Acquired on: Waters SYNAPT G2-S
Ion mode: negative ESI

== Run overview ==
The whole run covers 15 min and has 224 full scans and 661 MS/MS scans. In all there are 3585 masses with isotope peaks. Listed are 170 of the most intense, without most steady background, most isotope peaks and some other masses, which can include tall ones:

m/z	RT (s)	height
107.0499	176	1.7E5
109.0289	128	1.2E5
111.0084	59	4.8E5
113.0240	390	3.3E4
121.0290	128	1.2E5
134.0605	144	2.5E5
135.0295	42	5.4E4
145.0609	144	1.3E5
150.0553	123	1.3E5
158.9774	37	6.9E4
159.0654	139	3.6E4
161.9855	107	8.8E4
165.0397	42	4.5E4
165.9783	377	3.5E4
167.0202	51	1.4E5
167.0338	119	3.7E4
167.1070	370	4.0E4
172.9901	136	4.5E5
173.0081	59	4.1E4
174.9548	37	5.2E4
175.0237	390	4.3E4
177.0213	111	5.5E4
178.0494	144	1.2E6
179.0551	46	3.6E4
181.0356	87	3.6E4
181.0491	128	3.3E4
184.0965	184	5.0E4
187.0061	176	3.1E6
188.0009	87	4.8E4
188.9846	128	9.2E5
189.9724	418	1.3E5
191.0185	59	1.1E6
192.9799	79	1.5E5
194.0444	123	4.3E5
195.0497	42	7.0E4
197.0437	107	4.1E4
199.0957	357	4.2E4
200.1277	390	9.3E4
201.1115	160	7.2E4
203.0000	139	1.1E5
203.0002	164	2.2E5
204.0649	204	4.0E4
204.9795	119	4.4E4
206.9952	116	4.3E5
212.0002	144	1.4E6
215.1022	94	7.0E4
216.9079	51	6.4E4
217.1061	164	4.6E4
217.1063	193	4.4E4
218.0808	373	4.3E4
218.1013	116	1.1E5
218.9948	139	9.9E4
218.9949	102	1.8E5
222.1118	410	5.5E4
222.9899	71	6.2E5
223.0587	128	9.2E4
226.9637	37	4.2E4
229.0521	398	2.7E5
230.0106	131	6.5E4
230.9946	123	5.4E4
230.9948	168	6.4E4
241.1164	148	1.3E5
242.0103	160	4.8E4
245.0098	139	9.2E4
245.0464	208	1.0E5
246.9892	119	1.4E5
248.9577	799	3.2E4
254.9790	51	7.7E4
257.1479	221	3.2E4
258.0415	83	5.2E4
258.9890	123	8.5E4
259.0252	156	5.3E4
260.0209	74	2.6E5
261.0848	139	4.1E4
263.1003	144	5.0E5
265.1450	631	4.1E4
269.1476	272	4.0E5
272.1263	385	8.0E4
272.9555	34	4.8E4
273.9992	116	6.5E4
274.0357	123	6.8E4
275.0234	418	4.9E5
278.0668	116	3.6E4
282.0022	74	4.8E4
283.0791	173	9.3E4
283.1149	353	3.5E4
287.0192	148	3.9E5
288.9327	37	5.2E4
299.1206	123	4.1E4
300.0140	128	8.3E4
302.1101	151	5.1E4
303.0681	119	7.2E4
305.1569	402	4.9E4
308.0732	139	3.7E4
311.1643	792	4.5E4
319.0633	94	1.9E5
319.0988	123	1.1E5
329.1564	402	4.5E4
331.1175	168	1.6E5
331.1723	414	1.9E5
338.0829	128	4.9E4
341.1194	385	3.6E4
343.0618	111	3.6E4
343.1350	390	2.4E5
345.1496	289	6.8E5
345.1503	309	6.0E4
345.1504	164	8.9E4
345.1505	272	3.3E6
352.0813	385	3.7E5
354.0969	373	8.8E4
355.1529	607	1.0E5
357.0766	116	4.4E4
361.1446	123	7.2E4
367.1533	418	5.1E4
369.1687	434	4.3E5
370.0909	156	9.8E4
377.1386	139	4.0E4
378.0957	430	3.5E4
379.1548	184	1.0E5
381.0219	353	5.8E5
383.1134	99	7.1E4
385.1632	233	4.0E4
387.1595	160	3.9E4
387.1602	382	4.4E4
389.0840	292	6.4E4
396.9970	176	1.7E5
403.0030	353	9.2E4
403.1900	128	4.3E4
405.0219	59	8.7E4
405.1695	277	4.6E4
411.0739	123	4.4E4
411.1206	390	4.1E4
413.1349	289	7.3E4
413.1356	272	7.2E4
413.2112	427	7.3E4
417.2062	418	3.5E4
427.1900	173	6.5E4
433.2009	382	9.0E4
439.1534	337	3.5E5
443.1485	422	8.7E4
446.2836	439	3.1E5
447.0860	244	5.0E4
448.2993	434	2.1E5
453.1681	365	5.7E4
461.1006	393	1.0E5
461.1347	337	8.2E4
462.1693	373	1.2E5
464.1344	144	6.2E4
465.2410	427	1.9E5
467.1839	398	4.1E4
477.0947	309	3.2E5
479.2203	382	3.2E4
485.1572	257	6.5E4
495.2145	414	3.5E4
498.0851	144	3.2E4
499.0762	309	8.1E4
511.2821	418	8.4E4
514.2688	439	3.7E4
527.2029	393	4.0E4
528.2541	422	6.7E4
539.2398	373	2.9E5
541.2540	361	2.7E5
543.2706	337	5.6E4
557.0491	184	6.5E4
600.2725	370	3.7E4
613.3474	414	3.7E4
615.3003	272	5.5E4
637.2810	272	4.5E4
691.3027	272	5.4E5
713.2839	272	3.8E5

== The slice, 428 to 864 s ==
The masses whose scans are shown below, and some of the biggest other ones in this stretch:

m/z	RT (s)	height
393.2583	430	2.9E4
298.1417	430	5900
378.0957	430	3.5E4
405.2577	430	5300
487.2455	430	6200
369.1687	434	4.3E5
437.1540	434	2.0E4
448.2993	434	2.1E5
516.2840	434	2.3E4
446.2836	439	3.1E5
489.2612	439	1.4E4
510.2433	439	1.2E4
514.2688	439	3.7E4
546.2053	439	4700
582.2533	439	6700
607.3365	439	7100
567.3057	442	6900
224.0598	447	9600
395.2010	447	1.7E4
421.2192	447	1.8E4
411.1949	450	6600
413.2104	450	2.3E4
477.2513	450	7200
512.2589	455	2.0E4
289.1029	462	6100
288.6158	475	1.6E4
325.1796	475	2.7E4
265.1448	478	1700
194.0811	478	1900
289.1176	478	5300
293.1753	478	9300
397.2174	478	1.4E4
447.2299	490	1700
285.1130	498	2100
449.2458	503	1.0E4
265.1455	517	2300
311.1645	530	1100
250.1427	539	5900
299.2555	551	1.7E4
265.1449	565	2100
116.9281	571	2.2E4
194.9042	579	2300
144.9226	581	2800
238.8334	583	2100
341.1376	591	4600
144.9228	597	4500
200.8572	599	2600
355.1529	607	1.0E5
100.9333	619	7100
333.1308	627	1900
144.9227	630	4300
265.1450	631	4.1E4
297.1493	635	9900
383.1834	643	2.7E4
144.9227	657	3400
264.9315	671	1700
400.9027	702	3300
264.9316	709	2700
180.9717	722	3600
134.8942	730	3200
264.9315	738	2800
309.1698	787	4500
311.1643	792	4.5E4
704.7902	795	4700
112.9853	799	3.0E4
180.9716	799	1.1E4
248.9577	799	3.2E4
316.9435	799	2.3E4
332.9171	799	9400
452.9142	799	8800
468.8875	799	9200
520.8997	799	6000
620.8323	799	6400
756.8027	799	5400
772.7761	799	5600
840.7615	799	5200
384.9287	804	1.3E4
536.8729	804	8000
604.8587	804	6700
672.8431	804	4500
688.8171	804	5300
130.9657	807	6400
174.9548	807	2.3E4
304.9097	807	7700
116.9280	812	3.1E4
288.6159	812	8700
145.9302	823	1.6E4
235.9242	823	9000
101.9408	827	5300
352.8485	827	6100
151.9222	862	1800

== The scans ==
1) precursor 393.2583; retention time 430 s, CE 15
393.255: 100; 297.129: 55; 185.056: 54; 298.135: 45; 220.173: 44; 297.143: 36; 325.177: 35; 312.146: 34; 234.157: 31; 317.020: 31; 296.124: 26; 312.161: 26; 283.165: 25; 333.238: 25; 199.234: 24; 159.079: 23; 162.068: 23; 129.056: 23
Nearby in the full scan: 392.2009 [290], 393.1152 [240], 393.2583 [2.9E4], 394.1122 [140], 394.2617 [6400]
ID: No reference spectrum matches. No formula scored well. Neutral losses: C2H4O2 to 333.238.

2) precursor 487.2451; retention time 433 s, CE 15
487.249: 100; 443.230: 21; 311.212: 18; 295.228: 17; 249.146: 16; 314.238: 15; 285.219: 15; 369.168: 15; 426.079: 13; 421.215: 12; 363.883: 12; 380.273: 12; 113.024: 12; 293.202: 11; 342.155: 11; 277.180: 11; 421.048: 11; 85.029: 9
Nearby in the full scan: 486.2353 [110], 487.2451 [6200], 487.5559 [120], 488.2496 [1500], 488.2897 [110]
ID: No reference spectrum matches. Formula candidates: C26H35N2O7- 0.22. Neutral losses: C6H8O6 to 311.212.

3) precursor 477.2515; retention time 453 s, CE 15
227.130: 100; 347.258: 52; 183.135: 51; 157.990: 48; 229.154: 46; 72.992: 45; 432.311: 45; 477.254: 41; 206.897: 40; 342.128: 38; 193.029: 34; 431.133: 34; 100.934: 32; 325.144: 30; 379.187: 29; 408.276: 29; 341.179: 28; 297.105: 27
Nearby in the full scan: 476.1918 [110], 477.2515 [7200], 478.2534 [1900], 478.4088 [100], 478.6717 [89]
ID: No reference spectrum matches. No formula scored well.

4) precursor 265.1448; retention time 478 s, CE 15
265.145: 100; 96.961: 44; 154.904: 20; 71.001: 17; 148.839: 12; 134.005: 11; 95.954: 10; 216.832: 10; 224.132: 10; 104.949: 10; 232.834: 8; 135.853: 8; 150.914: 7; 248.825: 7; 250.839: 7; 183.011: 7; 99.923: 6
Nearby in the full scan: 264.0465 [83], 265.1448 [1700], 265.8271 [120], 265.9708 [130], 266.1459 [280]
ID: Best ion formula, uncertain: C15H21O4-. A better scan would help confirm this. Much of the strong signal is not assigned to this ion.

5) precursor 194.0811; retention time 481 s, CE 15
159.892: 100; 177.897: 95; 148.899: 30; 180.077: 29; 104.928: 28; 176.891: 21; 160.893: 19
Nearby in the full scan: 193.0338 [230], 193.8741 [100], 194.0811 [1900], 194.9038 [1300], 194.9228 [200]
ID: Ion formula C10H12NO3-; adduct and structure open. A better scan would help confirm this. Much of the strong signal is not assigned to this ion.

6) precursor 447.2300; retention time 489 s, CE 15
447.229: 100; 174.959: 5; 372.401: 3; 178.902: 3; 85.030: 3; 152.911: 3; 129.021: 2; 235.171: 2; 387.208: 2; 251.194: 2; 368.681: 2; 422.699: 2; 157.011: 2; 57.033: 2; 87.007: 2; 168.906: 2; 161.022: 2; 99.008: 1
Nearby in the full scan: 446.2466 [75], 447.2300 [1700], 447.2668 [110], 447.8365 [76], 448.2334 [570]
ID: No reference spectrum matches. No formula scored well. Neutral losses: C2H4O2 to 387.208.

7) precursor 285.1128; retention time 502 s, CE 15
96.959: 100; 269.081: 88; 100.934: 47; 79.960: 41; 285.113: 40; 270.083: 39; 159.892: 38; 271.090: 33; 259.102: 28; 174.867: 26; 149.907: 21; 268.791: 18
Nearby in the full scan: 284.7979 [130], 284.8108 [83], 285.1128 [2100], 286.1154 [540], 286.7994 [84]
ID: Best ion formula, uncertain: C17H17O4-. Much of the strong signal is not assigned to this ion.

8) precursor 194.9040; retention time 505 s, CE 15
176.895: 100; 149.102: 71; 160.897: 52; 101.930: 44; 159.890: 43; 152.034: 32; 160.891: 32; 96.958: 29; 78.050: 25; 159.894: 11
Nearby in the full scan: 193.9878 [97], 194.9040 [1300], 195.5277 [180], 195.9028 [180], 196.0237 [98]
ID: Reads as inorganic or metal-containing ion. A better scan would help confirm this. The spectrum may be mixed.

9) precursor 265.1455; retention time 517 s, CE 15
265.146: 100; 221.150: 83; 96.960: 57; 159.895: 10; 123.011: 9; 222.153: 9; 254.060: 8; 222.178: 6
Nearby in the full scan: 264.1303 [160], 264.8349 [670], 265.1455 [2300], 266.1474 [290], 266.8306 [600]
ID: Best ion formula, uncertain: C15H21O4-. Much of the strong signal is not assigned to this ion.

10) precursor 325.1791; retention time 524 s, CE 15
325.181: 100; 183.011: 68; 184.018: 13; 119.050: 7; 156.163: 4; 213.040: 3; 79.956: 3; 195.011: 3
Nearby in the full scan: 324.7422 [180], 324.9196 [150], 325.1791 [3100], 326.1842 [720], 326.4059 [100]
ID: Likely iron adduct ion: FeC12H33N2O4-.

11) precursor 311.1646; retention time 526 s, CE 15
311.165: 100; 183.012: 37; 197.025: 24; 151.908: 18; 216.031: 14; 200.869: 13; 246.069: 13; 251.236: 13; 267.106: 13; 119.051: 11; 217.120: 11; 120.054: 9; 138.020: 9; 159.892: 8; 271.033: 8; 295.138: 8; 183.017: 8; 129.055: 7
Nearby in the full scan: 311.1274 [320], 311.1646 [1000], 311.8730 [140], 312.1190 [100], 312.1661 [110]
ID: Best ion formula, uncertain: C20H23O3-. A better scan would help confirm this. The spectrum may be mixed.

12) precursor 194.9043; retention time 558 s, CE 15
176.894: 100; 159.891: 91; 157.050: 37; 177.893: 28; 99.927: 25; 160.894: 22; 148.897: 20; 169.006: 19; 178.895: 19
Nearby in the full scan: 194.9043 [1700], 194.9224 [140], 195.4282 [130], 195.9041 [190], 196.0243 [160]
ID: Reads as inorganic or metal-containing ion. A better scan would help confirm this. The spectrum may be mixed.

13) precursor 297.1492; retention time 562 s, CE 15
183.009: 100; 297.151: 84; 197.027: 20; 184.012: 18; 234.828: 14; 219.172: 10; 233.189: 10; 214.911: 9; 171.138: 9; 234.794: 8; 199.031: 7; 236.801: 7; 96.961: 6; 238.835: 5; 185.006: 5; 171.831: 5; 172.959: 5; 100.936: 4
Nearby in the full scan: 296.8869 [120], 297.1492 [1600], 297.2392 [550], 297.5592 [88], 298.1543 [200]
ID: Best ion formula, uncertain: C19H21O3-. A better scan would help confirm this. The spectrum may be mixed.

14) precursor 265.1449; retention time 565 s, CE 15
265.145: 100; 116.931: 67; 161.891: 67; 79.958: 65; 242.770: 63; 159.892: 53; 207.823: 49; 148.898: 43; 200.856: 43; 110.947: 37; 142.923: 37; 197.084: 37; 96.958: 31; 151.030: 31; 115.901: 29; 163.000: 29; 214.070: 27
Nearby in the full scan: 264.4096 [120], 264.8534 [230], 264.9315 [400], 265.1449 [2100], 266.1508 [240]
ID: Best ion formula, uncertain: C15H21O4-. A better scan would help confirm this. Much of the strong signal is not assigned to this ion. The spectrum may be mixed.

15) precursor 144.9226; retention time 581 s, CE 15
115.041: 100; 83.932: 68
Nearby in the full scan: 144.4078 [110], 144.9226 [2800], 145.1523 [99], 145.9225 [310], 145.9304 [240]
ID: Reads as inorganic or metal-containing ion. A better scan would help confirm this.

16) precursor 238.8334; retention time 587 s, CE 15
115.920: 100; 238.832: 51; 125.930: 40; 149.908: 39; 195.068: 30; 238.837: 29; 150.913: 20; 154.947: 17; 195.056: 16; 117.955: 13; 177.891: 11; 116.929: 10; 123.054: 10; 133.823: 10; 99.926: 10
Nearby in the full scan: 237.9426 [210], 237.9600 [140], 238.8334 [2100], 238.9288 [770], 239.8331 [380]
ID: Reads as inorganic or metal-containing ion. A better scan would help confirm this. The spectrum may be mixed.

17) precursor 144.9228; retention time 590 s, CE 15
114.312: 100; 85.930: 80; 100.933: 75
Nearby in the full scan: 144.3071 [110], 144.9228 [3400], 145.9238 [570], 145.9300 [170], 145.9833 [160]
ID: Reads as inorganic or metal-containing ion. A better scan would help confirm this.

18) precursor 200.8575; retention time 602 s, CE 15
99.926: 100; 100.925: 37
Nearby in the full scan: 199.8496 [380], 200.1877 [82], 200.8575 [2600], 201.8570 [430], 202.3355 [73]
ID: Reads as inorganic or metal-containing ion. A better scan would help confirm this.

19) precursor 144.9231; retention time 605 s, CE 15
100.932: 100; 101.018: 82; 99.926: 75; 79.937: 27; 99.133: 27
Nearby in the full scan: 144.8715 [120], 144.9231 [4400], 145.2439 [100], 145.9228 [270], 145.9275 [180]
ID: Reads as inorganic or metal-containing ion. A better scan would help confirm this.

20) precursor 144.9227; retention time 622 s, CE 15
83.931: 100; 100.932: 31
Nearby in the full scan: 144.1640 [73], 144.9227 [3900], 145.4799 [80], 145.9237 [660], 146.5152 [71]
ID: Reads as metal adduct ion. A better scan would help confirm this.

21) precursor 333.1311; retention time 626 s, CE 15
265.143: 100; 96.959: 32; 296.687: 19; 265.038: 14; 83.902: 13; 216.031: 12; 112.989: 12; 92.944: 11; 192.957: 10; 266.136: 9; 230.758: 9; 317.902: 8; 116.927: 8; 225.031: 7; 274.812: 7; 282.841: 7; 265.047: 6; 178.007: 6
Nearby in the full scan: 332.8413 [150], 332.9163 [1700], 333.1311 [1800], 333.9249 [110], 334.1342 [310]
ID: Ion formula C16H26ClO3S-; adduct and structure open. This ion alone may not settle the call. Much of the strong signal is not assigned to this ion. The spectrum may be mixed.

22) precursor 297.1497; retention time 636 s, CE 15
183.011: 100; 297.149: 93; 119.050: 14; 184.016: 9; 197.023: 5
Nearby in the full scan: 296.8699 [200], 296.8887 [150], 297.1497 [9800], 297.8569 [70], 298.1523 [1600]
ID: Best ion formula, uncertain: C19H21O3-. A better scan would help confirm this.

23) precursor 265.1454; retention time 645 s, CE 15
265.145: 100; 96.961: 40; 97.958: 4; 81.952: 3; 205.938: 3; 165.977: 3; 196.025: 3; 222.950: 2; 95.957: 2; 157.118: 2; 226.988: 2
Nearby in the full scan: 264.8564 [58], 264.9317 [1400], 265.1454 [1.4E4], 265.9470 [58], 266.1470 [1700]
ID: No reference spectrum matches. Formula candidates: C12H25O4S- 0.08.

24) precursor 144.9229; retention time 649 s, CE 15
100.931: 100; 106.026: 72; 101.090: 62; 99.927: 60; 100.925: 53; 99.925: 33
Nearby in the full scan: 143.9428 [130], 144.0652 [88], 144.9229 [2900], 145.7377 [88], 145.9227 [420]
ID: Reads as inorganic or metal-containing ion. A better scan would help confirm this.

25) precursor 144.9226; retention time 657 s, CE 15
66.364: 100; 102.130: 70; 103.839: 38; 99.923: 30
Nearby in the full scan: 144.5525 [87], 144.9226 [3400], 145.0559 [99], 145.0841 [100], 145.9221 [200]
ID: Reads as inorganic or metal-containing ion. A better scan would help confirm this.

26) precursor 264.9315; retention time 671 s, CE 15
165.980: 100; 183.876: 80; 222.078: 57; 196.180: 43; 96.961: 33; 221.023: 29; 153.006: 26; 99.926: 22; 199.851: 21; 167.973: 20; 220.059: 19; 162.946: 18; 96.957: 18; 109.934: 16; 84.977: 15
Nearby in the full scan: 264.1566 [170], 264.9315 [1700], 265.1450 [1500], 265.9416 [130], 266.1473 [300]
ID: Reads as inorganic or metal-containing ion. A better scan would help confirm this. The spectrum may be mixed.

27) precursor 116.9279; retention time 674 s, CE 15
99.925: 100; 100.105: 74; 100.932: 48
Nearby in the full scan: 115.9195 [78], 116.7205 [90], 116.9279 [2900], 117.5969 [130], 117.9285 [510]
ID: Reads as inorganic or metal-containing ion. A better scan would help confirm this.

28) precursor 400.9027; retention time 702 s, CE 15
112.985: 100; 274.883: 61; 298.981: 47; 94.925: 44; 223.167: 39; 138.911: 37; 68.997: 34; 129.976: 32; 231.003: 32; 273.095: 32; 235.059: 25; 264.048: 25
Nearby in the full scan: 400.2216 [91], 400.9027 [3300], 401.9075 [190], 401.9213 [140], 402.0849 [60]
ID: Reads as inorganic or metal-containing ion. A better scan would help confirm this.

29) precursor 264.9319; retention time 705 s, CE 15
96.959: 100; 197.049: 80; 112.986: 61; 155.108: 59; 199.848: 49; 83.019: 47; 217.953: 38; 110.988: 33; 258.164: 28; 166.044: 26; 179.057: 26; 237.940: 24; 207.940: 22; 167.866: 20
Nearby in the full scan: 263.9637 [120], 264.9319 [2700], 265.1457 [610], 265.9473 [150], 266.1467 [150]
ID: Reads as inorganic or metal-containing ion. A better scan would help confirm this.

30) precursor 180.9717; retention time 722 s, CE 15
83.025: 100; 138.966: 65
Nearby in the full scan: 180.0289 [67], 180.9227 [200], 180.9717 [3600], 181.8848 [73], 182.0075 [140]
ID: Reads as inorganic or metal-containing ion. A better scan would help confirm this.

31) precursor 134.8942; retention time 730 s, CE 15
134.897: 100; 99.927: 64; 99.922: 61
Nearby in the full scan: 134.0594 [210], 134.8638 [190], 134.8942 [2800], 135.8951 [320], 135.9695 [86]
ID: Reads as inorganic or metal-containing ion. A better scan would help confirm this.

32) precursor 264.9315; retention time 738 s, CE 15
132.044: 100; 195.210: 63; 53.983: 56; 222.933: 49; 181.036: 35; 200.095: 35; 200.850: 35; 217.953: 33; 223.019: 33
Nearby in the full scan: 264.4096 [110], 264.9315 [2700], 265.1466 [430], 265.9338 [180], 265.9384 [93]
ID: Reads as inorganic or metal-containing ion. A better scan would help confirm this.

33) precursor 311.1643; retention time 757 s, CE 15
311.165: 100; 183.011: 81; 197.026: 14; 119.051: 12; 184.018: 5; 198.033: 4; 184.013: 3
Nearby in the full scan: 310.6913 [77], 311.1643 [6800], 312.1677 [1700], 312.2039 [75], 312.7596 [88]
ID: Best ion formula, uncertain: C20H23O3-. A better scan would help confirm this.

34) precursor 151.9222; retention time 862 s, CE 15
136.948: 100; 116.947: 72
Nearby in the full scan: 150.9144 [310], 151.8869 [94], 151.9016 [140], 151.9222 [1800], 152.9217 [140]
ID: Reads as inorganic or metal-containing ion. A better scan would help confirm this.

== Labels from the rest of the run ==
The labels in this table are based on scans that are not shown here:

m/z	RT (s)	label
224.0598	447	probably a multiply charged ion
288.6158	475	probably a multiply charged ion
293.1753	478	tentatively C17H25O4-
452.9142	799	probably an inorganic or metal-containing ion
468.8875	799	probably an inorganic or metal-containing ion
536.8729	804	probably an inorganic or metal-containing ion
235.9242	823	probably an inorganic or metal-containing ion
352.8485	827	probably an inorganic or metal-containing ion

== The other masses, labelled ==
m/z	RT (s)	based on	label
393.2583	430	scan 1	unlabelled
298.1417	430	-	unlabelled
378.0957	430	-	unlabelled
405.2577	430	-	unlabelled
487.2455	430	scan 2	unlabelled
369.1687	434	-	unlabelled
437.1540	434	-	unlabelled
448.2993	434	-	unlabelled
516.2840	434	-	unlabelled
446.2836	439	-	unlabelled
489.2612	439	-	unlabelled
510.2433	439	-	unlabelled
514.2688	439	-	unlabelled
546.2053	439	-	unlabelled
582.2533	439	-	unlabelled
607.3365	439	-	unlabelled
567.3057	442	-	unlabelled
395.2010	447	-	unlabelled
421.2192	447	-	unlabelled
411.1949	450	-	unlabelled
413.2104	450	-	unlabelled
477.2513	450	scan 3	unlabelled
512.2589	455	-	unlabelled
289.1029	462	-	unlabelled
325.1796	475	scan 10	probably an iron adduct ion
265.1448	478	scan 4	tentatively C15H21O4- (the spectrum may be mixed)
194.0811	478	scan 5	probably C10H12NO3- (the spectrum may be mixed)
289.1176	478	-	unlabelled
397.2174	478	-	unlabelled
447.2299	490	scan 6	unlabelled
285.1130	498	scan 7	tentatively C17H17O4- (the spectrum may be mixed)
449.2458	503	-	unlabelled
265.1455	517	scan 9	tentatively C15H21O4- (the spectrum may be mixed)
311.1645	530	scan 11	tentatively C20H23O3- (the spectrum may be mixed)
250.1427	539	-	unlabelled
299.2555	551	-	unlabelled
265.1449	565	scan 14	tentatively C15H21O4- (the spectrum may be mixed)
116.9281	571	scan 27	probably an inorganic or metal-containing ion
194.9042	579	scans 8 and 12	probably an inorganic or metal-containing ion
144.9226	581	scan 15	probably an inorganic or metal-containing ion
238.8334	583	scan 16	probably an inorganic or metal-containing ion
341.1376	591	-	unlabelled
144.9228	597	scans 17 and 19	probably an inorganic or metal-containing ion
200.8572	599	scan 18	probably an inorganic or metal-containing ion
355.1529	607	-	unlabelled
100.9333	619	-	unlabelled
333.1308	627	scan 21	probably C16H26ClO3S- (the spectrum may be mixed)
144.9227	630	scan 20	probably a metal adduct ion
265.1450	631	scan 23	unlabelled
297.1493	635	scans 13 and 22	tentatively C19H21O3- (the spectrum may be mixed)
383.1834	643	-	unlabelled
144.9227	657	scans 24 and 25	probably an inorganic or metal-containing ion
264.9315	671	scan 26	probably an inorganic or metal-containing ion
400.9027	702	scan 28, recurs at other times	probably an inorganic or metal-containing ion (perhaps background, or a peak's tail)
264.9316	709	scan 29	probably an inorganic or metal-containing ion
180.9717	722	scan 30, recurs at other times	probably an inorganic or metal-containing ion (perhaps background, or a peak's tail)
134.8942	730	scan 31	probably an inorganic or metal-containing ion
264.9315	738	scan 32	probably an inorganic or metal-containing ion
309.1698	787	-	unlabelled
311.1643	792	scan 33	tentatively C20H23O3-
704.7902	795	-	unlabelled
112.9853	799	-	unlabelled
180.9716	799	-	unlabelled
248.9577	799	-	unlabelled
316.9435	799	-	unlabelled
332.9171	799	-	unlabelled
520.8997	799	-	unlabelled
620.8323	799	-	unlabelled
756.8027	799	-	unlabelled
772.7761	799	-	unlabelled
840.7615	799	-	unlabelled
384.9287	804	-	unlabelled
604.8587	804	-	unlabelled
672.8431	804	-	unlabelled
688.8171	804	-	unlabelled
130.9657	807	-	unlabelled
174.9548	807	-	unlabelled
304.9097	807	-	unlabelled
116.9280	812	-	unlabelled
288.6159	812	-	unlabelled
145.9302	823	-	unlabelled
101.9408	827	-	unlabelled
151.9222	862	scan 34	probably an inorganic or metal-containing ion